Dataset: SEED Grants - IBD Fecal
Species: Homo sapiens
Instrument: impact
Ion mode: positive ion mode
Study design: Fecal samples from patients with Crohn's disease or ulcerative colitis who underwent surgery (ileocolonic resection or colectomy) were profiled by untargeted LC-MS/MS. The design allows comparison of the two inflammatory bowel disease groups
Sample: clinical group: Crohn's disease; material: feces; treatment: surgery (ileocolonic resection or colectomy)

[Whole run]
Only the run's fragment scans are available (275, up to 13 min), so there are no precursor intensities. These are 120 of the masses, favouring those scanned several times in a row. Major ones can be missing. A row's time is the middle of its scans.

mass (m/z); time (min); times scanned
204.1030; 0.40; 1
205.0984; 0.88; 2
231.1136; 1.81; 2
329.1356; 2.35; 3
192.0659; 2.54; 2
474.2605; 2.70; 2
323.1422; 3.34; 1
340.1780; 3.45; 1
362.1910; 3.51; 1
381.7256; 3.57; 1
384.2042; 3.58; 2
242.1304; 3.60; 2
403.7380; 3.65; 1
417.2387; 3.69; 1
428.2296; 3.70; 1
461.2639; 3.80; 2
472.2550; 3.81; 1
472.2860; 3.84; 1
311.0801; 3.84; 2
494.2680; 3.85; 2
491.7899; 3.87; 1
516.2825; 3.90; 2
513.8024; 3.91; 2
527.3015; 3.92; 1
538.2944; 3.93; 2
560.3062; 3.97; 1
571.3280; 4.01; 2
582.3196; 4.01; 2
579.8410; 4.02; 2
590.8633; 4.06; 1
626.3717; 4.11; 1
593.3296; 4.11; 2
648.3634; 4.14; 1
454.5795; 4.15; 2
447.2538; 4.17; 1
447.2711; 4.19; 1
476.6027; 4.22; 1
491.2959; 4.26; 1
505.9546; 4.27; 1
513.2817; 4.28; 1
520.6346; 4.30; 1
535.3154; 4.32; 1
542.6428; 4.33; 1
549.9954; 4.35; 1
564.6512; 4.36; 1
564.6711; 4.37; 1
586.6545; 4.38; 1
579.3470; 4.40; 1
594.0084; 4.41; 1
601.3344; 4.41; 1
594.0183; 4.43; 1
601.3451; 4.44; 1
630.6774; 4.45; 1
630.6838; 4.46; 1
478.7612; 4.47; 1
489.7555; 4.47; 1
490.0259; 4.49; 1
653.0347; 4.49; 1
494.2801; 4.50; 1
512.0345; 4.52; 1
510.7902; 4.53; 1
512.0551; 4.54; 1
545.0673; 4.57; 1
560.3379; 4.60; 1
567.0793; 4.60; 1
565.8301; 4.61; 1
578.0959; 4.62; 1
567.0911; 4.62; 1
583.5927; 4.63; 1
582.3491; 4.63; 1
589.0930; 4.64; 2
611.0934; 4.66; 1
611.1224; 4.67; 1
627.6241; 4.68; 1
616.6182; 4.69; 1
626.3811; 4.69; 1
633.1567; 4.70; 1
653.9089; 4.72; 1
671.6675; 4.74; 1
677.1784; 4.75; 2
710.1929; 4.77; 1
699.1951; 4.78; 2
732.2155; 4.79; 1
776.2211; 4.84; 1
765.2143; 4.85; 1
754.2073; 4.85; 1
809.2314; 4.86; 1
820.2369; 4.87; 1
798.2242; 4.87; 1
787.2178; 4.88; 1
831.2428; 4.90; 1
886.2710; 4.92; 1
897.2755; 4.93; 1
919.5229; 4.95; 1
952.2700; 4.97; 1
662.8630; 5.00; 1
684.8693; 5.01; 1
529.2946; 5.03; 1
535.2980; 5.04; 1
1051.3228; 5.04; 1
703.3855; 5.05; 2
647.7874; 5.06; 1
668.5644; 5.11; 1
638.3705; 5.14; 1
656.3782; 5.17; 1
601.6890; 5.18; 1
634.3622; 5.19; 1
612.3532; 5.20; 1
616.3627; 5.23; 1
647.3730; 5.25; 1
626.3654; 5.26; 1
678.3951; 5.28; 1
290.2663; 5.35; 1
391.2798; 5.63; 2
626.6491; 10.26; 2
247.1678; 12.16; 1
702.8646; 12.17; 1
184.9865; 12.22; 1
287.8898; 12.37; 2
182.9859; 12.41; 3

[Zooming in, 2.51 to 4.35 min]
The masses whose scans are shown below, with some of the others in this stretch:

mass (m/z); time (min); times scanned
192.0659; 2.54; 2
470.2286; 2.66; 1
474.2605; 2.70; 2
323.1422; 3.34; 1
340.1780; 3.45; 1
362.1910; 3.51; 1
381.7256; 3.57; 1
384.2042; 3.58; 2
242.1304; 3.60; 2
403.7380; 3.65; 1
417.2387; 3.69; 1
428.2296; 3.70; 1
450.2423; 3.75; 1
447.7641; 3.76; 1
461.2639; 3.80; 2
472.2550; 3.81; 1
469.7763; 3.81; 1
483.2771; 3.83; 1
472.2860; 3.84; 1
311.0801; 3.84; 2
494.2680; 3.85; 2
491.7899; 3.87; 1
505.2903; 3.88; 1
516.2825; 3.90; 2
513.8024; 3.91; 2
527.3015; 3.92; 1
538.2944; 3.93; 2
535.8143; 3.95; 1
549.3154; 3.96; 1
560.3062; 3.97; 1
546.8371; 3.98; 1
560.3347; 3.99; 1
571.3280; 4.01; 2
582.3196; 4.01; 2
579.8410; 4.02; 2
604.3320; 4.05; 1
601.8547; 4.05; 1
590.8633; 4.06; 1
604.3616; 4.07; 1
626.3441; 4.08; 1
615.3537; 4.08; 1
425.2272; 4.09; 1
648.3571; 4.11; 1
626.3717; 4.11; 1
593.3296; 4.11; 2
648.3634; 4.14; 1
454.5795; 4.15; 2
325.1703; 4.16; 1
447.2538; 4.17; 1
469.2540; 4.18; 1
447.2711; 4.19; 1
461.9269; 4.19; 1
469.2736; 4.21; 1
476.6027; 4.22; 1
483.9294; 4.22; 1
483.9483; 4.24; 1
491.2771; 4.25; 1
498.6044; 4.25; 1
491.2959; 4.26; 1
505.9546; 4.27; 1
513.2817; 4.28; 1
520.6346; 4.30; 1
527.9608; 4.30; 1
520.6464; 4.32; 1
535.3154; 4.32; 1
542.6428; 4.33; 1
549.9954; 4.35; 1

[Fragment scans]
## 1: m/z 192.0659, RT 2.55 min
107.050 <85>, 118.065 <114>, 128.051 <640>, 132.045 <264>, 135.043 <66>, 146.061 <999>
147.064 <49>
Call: [M+H]+ of C10H9NO3, probably (2-oxo-2,3-dihydro-1H-indol-3-yl)acetic acid, O=C(O)CC1C(O)=Nc2ccccc21.
Assigned peaks: 146.061 C9H8NO+ (CH2O2 lost); 132.045 C8H6NO+ from *C1C(O)=Nc2ccccc21; 128.051 C9H6N+ (CH2O2 + H2O lost); 118.065 C8H8N+ (C2H2O3 lost); 107.050 C7H7O+ (C3H3NO2 lost)
Ranked candidates for C10H9NO3 [M+H]+: (2-oxo-2,3-dihydro-1H-indol-3-yl)acetic acid, O=C(O)CC1C(O)=Nc2ccccc21, p=0.88; other, p=0.12

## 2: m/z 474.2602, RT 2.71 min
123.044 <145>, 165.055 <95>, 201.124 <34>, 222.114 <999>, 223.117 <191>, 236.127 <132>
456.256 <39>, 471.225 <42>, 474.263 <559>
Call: [M+H]+ of C25H35N3O6, probably Di-dihydrocaffeoyl spermidine, O=C(CCc1ccc(O)c(O)c1)NCCCCNCCCNC(=O)CCc1ccc(O)c(O)c1. Likely class: Phenols.
Assigned peaks: 474.263 C25H36N3O6+ (precursor); 236.127 C13H18NO3+ from *CCCCNC(=O)CCc1ccc(O)c(O)c1; 222.114 C12H16NO3+ from *CCCNC(=O)CCc1ccc(O)c(O)c1; 165.055 C9H9O3+ from *C(=O)CCc1ccc(O)c(O)c1; 123.044 C7H7O2+ from *Cc1ccc(O)c(O)c1
Ranked candidates for C25H35N3O6 [M+H]+: Di-dihydrocaffeoyl spermidine, O=C(CCc1ccc(O)c(O)c1)NCCCCNCCCNC(=O)CCc1ccc(O)c(O)c1, p=0.80; NCCCCN(CCCNC(=O)CCc1ccc(O)c(O)c1)C(=O)CCc1ccc(O)c(O)c1, p=0.06; NCCCNCCCCN(C(=O)CCc1ccc(O)c(O)c1)C(=O)CCc1ccc(O)c(O)c1, p=0.03; NCCCN(CCCCNC(=O)CCc1ccc(O)c(O)c1)C(=O)CCc1ccc(O)c(O)c1, p=0.03; other, p=0.08

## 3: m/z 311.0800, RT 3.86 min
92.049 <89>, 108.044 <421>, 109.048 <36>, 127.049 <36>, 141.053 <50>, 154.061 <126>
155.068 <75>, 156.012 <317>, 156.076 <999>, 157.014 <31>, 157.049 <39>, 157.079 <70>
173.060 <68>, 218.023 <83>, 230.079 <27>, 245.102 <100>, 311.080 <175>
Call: [M+H]+ of C12H14N4O4S, probably Sulfadimethoxine, COc1cc(NS(=O)(=O)c2ccc(N)cc2)nc(OC)n1. Likely class: Benzene and substituted derivatives.
Assigned peaks: 311.080 C12H15N4O4S+ (precursor); 245.102 C12H13N4O2+ (H2O2S lost); 218.023 C6H8N3O4S+ from *S(=O)(=O)Nc1cc(OC)nc(OC)n1; 156.076 C6H10N3O2+ from *Nc1cc(OC)nc(OC)n1; 156.012 C6H6NO2S+ from *S(=O)(=O)c1ccc(N)cc1; 154.061 C6H8N3O2+ from *Nc1cc(OC)nc(OC)n1; 108.044 C6H6NO+; 92.049 C6H6N+ from *c1ccc(N)cc1
Ranked candidates for C12H14N4O4S [M+H]+: Sulfadimethoxine, COc1cc(NS(=O)(=O)c2ccc(N)cc2)nc(OC)n1, p=0.78; sulphamoprine, COc1cc(OC)nc(NS(=O)(=O)c2ccc(N)cc2)n1, p=0.09; Sulfadoxine, COc1ncnc(NS(=O)(=O)c2ccc(N)cc2)c1OC, p=0.05; other, p=0.08

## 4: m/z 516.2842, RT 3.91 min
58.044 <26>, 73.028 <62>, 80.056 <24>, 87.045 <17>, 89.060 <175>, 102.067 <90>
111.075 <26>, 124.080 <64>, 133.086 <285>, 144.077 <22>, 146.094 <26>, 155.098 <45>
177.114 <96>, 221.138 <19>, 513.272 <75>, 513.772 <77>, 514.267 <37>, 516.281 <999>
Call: Small ions: 89.060 C4H9O2+, 87.045 C4H7O2+, 73.028 C3H5O2+.

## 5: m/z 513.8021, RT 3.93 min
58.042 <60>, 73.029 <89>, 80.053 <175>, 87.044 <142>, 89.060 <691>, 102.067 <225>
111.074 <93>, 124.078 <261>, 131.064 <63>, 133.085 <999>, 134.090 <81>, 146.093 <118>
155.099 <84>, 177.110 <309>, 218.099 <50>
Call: Small ions: 89.060 C4H9O2+, 87.044 C4H7O2+, 73.029 C3H5O2+.

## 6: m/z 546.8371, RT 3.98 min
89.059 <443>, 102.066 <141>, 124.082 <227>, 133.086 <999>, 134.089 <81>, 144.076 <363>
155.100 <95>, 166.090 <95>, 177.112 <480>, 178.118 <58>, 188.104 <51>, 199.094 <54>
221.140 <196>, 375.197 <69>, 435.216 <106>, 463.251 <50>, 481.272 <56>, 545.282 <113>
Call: Small ions: 89.059 C4H9O2+.

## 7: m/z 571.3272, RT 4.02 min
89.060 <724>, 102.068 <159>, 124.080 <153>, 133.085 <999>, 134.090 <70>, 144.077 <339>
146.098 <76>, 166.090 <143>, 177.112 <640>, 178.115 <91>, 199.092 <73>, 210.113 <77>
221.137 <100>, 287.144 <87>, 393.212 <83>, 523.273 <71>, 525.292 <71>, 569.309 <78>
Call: Small ions: 89.060 C4H9O2+.

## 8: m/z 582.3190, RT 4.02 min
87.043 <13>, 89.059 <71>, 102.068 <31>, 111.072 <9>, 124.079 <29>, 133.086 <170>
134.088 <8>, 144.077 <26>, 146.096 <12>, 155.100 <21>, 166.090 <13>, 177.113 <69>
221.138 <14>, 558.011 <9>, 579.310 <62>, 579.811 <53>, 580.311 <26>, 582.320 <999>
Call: Small ions: 89.059 C4H9O2+, 87.043 C4H7O2+.

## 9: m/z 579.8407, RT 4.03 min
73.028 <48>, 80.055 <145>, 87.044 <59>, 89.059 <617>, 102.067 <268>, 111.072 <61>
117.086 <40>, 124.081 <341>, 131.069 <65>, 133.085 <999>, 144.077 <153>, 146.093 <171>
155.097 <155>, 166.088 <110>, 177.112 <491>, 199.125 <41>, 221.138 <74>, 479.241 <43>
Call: Small ions: 89.059 C4H9O2+, 87.044 C4H7O2+.

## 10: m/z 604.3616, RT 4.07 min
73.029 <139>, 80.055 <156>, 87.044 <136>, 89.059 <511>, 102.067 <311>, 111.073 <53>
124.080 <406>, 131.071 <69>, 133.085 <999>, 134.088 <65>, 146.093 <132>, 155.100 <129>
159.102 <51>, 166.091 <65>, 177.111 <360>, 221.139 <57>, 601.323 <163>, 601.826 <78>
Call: Small ions: 89.059 C4H9O2+, 87.044 C4H7O2+, 73.029 C3H5O2+.

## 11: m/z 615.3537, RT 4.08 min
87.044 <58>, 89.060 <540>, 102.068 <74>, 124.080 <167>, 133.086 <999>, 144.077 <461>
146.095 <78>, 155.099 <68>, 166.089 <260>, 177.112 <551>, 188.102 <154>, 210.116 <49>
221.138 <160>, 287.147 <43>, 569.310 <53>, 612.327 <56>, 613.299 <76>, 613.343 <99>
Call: Small ions: 89.060 C4H9O2+, 87.044 C4H7O2+.

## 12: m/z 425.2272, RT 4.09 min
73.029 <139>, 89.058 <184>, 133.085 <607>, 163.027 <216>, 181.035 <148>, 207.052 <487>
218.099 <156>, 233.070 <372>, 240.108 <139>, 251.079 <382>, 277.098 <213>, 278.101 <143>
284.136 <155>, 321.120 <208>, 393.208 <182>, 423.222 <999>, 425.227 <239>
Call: Small ions: 89.058 C4H9O2+, 73.029 C3H5O2+.

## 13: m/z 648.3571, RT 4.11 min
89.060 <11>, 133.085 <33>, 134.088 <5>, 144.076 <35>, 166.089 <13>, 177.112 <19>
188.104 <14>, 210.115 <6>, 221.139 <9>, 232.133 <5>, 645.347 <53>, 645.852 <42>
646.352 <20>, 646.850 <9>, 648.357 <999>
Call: Small ions: 89.060 C4H9O2+.

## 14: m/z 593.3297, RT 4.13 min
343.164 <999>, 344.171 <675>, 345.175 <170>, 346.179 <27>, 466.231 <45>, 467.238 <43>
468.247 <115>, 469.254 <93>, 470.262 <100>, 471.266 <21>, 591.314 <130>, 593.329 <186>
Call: Likely formula C33H44N4O6 ([M+H]+, ion C33H45N4O6+). Likely class: Tetrapyrroles and derivatives.
Assigned peaks: 593.329 C33H45N4O6+ (precursor); 470.262 C26H36N3O5+; 468.247 C26H34N3O5+; 466.231 C26H32N3O5+
Ranked candidates for C33H44N4O6 [M+H]+: CCC1=C(C)C(=O)NC1CC1=NC(=Cc2[nH]c(CC3NC(=O)C(CC)C3C)c(C)c2CCC(=O)O)C(CCC(=O)O)=C1C (in silico), p=0.12; CCC=C(C)C(Cc1[nH]c(C=C2N=C(CC3NC(=O)C(C)=C3CC)C(C)=C2CCC(=O)O)c(CCC(=O)O)c1C)NC=O, p=0.04; other, p=0.84

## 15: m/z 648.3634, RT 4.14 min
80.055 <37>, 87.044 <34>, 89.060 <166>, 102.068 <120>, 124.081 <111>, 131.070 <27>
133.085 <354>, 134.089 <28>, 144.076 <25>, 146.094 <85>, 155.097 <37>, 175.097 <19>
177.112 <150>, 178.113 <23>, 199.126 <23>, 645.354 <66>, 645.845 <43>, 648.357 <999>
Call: Small ions: 89.060 C4H9O2+, 87.044 C4H7O2+.

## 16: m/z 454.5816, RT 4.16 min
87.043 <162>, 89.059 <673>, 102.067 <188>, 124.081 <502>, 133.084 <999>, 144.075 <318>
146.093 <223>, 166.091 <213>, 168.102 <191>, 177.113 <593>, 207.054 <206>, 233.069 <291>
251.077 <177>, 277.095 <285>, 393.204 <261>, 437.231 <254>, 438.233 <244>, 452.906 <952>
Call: Small ions: 89.059 C4H9O2+.

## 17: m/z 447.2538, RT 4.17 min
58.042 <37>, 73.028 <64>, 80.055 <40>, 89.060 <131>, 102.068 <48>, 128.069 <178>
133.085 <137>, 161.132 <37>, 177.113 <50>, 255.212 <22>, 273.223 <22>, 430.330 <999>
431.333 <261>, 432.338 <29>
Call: Small ions: 89.060 C4H9O2+, 73.028 C3H5O2+.

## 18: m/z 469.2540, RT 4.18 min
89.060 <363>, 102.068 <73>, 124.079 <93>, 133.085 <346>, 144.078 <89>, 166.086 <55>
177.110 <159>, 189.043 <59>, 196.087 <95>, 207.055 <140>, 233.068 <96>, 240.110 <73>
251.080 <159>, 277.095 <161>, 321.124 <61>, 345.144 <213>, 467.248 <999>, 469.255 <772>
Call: Tentative composition C24H33N6O4+. This ion alone may not settle the call.
Assigned peaks: 321.124 C19H17N2O3+; 240.110 C9H14N5O3+; 207.055 C13H7N2O+; 196.087 C12H10N3+

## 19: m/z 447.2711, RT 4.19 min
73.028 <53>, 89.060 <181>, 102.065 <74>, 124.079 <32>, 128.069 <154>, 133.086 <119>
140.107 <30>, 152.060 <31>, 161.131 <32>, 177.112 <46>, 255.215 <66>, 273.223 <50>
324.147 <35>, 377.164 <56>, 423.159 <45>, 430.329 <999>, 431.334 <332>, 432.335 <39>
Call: Small ions: 102.065 C3H8N3O+, 89.060 C4H9O2+, 73.028 C3H5O2+.

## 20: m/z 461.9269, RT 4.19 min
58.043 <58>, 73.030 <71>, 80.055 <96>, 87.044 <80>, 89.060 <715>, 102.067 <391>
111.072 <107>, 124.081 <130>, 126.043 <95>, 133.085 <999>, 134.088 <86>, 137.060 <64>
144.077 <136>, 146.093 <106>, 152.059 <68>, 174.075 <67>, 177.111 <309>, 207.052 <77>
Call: Small ions: 89.060 C4H9O2+, 87.044 C4H7O2+, 73.030 C3H5O2+.

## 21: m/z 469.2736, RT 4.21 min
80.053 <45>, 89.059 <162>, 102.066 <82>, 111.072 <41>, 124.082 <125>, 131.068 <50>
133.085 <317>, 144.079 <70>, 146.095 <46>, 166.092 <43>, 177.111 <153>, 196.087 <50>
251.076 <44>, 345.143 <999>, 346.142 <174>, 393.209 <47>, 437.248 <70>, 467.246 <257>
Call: Tentative composition C27H42KO4+. This ion alone may not settle the call.

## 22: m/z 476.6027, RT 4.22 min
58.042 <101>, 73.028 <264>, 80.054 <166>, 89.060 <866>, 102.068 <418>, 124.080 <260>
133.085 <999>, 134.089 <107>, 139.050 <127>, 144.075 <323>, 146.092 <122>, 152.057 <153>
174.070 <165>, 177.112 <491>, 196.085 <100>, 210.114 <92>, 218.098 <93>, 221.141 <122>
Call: Small ions: 89.060 C4H9O2+, 73.028 C3H5O2+.

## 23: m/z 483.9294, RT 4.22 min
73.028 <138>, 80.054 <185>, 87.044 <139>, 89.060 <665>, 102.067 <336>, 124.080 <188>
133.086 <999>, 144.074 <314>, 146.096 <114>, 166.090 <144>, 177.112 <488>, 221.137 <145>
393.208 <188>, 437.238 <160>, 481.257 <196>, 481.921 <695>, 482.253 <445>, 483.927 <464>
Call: Small ions: 89.060 C4H9O2+, 87.044 C4H7O2+, 73.028 C3H5O2+.

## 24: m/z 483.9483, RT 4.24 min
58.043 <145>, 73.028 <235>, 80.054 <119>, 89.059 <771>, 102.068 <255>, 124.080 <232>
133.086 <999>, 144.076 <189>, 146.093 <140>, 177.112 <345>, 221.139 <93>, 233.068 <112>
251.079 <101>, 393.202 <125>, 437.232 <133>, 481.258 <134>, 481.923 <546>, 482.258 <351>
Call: Small ions: 89.059 C4H9O2+, 73.028 C3H5O2+.

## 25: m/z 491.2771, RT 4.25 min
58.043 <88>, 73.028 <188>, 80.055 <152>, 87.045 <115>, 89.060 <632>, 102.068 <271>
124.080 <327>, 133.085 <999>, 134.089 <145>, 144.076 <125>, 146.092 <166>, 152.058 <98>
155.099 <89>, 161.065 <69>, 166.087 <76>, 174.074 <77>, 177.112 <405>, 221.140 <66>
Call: Tentative composition C29H40NaO5+. This ion alone may not settle the call.
Assigned peaks: 87.045 C4H7O2+; 73.028 C3H5O2+

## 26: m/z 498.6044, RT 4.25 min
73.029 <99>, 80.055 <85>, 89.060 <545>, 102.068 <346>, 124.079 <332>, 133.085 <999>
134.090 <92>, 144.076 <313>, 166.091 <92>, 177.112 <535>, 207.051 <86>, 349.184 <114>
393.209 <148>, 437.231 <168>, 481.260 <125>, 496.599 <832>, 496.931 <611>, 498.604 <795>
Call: Small ions: 89.060 C4H9O2+, 73.029 C3H5O2+.

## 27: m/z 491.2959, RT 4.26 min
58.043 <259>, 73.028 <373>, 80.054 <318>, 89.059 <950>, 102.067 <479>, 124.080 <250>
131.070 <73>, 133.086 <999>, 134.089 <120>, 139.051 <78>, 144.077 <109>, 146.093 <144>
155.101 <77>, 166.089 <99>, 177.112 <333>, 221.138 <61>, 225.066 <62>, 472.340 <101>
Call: Small ions: 89.059 C4H9O2+, 73.028 C3H5O2+.

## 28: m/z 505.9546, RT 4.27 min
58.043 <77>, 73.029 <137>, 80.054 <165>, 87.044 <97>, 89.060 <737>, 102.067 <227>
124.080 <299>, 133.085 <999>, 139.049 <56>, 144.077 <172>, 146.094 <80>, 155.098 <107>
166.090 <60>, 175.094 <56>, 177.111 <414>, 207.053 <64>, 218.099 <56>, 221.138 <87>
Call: Small ions: 89.060 C4H9O2+, 87.044 C4H7O2+, 73.029 C3H5O2+.

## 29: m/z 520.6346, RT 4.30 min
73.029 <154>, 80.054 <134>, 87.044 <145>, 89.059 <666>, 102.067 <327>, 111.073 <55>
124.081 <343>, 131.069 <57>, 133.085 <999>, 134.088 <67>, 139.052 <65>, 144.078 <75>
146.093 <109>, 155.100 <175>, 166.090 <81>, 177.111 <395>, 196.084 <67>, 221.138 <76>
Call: Small ions: 89.059 C4H9O2+, 87.044 C4H7O2+, 73.029 C3H5O2+.

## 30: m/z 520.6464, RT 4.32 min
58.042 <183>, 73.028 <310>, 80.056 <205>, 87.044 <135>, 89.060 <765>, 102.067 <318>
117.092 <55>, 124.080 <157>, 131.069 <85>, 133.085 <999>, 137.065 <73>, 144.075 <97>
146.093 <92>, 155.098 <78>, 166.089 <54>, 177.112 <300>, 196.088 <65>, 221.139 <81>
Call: Small ions: 117.092 C6H13O2+, 89.060 C4H9O2+, 87.044 C4H7O2+, 73.028 C3H5O2+.

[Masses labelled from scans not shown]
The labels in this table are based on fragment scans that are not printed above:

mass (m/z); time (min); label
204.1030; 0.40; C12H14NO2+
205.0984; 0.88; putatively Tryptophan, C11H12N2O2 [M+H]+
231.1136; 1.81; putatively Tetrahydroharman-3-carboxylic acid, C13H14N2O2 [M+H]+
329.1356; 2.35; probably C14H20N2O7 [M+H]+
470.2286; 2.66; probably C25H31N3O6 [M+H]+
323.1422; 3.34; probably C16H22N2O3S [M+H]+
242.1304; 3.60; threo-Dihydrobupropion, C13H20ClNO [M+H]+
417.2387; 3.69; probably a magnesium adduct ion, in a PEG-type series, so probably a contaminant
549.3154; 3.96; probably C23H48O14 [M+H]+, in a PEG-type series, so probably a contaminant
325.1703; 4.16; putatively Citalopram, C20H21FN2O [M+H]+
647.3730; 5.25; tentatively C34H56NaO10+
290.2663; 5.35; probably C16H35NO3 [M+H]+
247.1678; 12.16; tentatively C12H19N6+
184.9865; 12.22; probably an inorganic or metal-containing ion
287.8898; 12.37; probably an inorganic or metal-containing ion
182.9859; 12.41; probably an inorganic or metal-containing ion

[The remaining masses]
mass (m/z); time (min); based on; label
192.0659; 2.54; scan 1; likely (2-oxo-2,3-dihydro-1H-indol-3-yl)acetic acid, C10H9NO3 [M+H]+
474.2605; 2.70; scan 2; likely Di-dihydrocaffeoyl spermidine, C25H35N3O6 [M+H]+
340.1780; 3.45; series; probably an ethoxylated polymer, in a series with steps of C2H4O
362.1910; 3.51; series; probably an ethoxylated polymer, in a series with steps of C2H4O
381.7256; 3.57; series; probably an ethoxylated polymer, in a series with steps of C2H4O
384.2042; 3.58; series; probably an ethoxylated polymer, in a series with steps of C2H4O
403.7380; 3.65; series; probably an ethoxylated polymer, in a series with steps of C2H4O
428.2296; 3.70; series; probably an ethoxylated polymer, in a series with steps of C2H4O
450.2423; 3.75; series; probably an ethoxylated polymer, in a series with steps of C2H4O
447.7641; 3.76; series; probably an ethoxylated polymer, in a series with steps of C2H4O
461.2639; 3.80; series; probably an ethoxylated polymer, in a series with steps of C2H4O
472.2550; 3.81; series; probably an ethoxylated polymer, in a series with steps of C2H4O
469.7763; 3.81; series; probably an ethoxylated polymer, in a series with steps of C2H4O
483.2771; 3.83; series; probably an ethoxylated polymer, in a series with steps of C2H4O
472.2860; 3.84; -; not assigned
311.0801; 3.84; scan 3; likely Sulfadimethoxine, C12H14N4O4S [M+H]+, often an added standard
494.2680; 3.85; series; probably an ethoxylated polymer, in a series with steps of C2H4O
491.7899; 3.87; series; probably an ethoxylated polymer, in a series with steps of C2H4O
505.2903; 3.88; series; probably an ethoxylated polymer, in a series with steps of C2H4O
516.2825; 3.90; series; probably an ethoxylated polymer, in a series with steps of C2H4O
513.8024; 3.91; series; probably an ethoxylated polymer, in a series with steps of C2H4O
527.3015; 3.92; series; probably an ethoxylated polymer, in a series with steps of C2H4O
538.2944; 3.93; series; probably an ethoxylated polymer, in a series with steps of C2H4O
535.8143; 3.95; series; probably an ethoxylated polymer, in a series with steps of C2H4O
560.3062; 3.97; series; probably an ethoxylated polymer, in a series with steps of C2H4O
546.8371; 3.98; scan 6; not assigned
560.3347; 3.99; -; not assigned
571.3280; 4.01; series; probably an ethoxylated polymer, in a series with steps of C2H4O
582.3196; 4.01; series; probably an ethoxylated polymer, in a series with steps of C2H4O
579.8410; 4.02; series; probably an ethoxylated polymer, in a series with steps of C2H4O
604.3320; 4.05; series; probably an ethoxylated polymer, in a series with steps of C2H4O
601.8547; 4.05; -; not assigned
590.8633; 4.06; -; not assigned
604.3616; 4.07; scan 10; not assigned
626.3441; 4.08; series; probably an ethoxylated polymer, in a series with steps of C2H4O
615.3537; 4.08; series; probably an ethoxylated polymer, in a series with steps of C2H4O
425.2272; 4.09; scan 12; not assigned
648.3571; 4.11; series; probably an ethoxylated polymer, in a series with steps of C2H4O
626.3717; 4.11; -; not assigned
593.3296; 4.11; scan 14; probably C33H44N4O6 [M+H]+
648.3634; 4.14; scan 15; not assigned
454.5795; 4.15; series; probably an ethoxylated polymer, in a series with steps of C2H4O
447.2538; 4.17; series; probably an ethoxylated polymer, in a series with steps of C2H4O
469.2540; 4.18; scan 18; tentatively C24H33N6O4+
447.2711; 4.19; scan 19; not assigned
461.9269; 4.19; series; probably an ethoxylated polymer, in a series with steps of C2H4O
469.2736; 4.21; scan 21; tentatively C27H42KO4+
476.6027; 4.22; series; probably an ethoxylated polymer, in a series with steps of C2H4O
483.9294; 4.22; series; probably an ethoxylated polymer, in a series with steps of C2H4O
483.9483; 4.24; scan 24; not assigned
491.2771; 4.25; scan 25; tentatively C29H40NaO5+, in a PEG-type series, so probably a contaminant
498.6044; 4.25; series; probably an ethoxylated polymer, in a series with steps of C2H4O
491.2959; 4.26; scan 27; not assigned
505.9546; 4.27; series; probably an ethoxylated polymer, in a series with steps of C2H4O
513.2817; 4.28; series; probably an ethoxylated polymer, in a series with steps of C2H4O
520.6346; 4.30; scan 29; not assigned
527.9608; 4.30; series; probably an ethoxylated polymer, in a series with steps of C2H4O
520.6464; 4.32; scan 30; not assigned
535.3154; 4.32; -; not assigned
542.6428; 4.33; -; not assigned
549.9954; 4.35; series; probably an ethoxylated polymer, in a series with steps of C2H4O
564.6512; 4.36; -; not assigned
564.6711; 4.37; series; probably an ethoxylated polymer, in a series with steps of C2H4O
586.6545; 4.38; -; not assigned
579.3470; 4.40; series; probably an ethoxylated polymer, in a series with steps of C2H4O
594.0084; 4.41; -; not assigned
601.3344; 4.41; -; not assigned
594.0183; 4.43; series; probably an ethoxylated polymer, in a series with steps of C2H4O
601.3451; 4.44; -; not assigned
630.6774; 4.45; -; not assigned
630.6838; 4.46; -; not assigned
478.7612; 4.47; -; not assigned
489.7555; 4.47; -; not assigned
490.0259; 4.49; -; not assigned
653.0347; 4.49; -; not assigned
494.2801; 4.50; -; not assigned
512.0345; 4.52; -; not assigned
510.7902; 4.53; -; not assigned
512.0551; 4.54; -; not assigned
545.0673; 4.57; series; probably an ethoxylated polymer, in a series with steps of C2H4O
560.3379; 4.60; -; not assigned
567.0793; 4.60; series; probably an ethoxylated polymer, in a series with steps of C2H4O
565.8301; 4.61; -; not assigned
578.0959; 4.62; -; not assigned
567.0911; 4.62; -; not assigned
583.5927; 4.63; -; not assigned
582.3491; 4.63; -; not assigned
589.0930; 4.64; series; probably an ethoxylated polymer, in a series with steps of C2H4O
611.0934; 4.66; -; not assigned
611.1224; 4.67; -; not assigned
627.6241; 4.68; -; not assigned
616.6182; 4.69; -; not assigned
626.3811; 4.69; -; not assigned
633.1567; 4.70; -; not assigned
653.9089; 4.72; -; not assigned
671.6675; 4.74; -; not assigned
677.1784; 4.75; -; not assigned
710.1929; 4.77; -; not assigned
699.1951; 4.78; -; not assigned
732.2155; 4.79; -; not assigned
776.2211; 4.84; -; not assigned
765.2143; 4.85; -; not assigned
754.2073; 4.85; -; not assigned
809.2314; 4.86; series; probably an ethoxylated polymer, in a series with steps of C2H4O
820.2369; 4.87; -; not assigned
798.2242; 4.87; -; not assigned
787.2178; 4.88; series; probably an ethoxylated polymer, in a series with steps of C2H4O
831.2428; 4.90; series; probably an ethoxylated polymer, in a series with steps of C2H4O
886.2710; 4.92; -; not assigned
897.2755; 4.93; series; probably an ethoxylated polymer, in a series with steps of C2H4O
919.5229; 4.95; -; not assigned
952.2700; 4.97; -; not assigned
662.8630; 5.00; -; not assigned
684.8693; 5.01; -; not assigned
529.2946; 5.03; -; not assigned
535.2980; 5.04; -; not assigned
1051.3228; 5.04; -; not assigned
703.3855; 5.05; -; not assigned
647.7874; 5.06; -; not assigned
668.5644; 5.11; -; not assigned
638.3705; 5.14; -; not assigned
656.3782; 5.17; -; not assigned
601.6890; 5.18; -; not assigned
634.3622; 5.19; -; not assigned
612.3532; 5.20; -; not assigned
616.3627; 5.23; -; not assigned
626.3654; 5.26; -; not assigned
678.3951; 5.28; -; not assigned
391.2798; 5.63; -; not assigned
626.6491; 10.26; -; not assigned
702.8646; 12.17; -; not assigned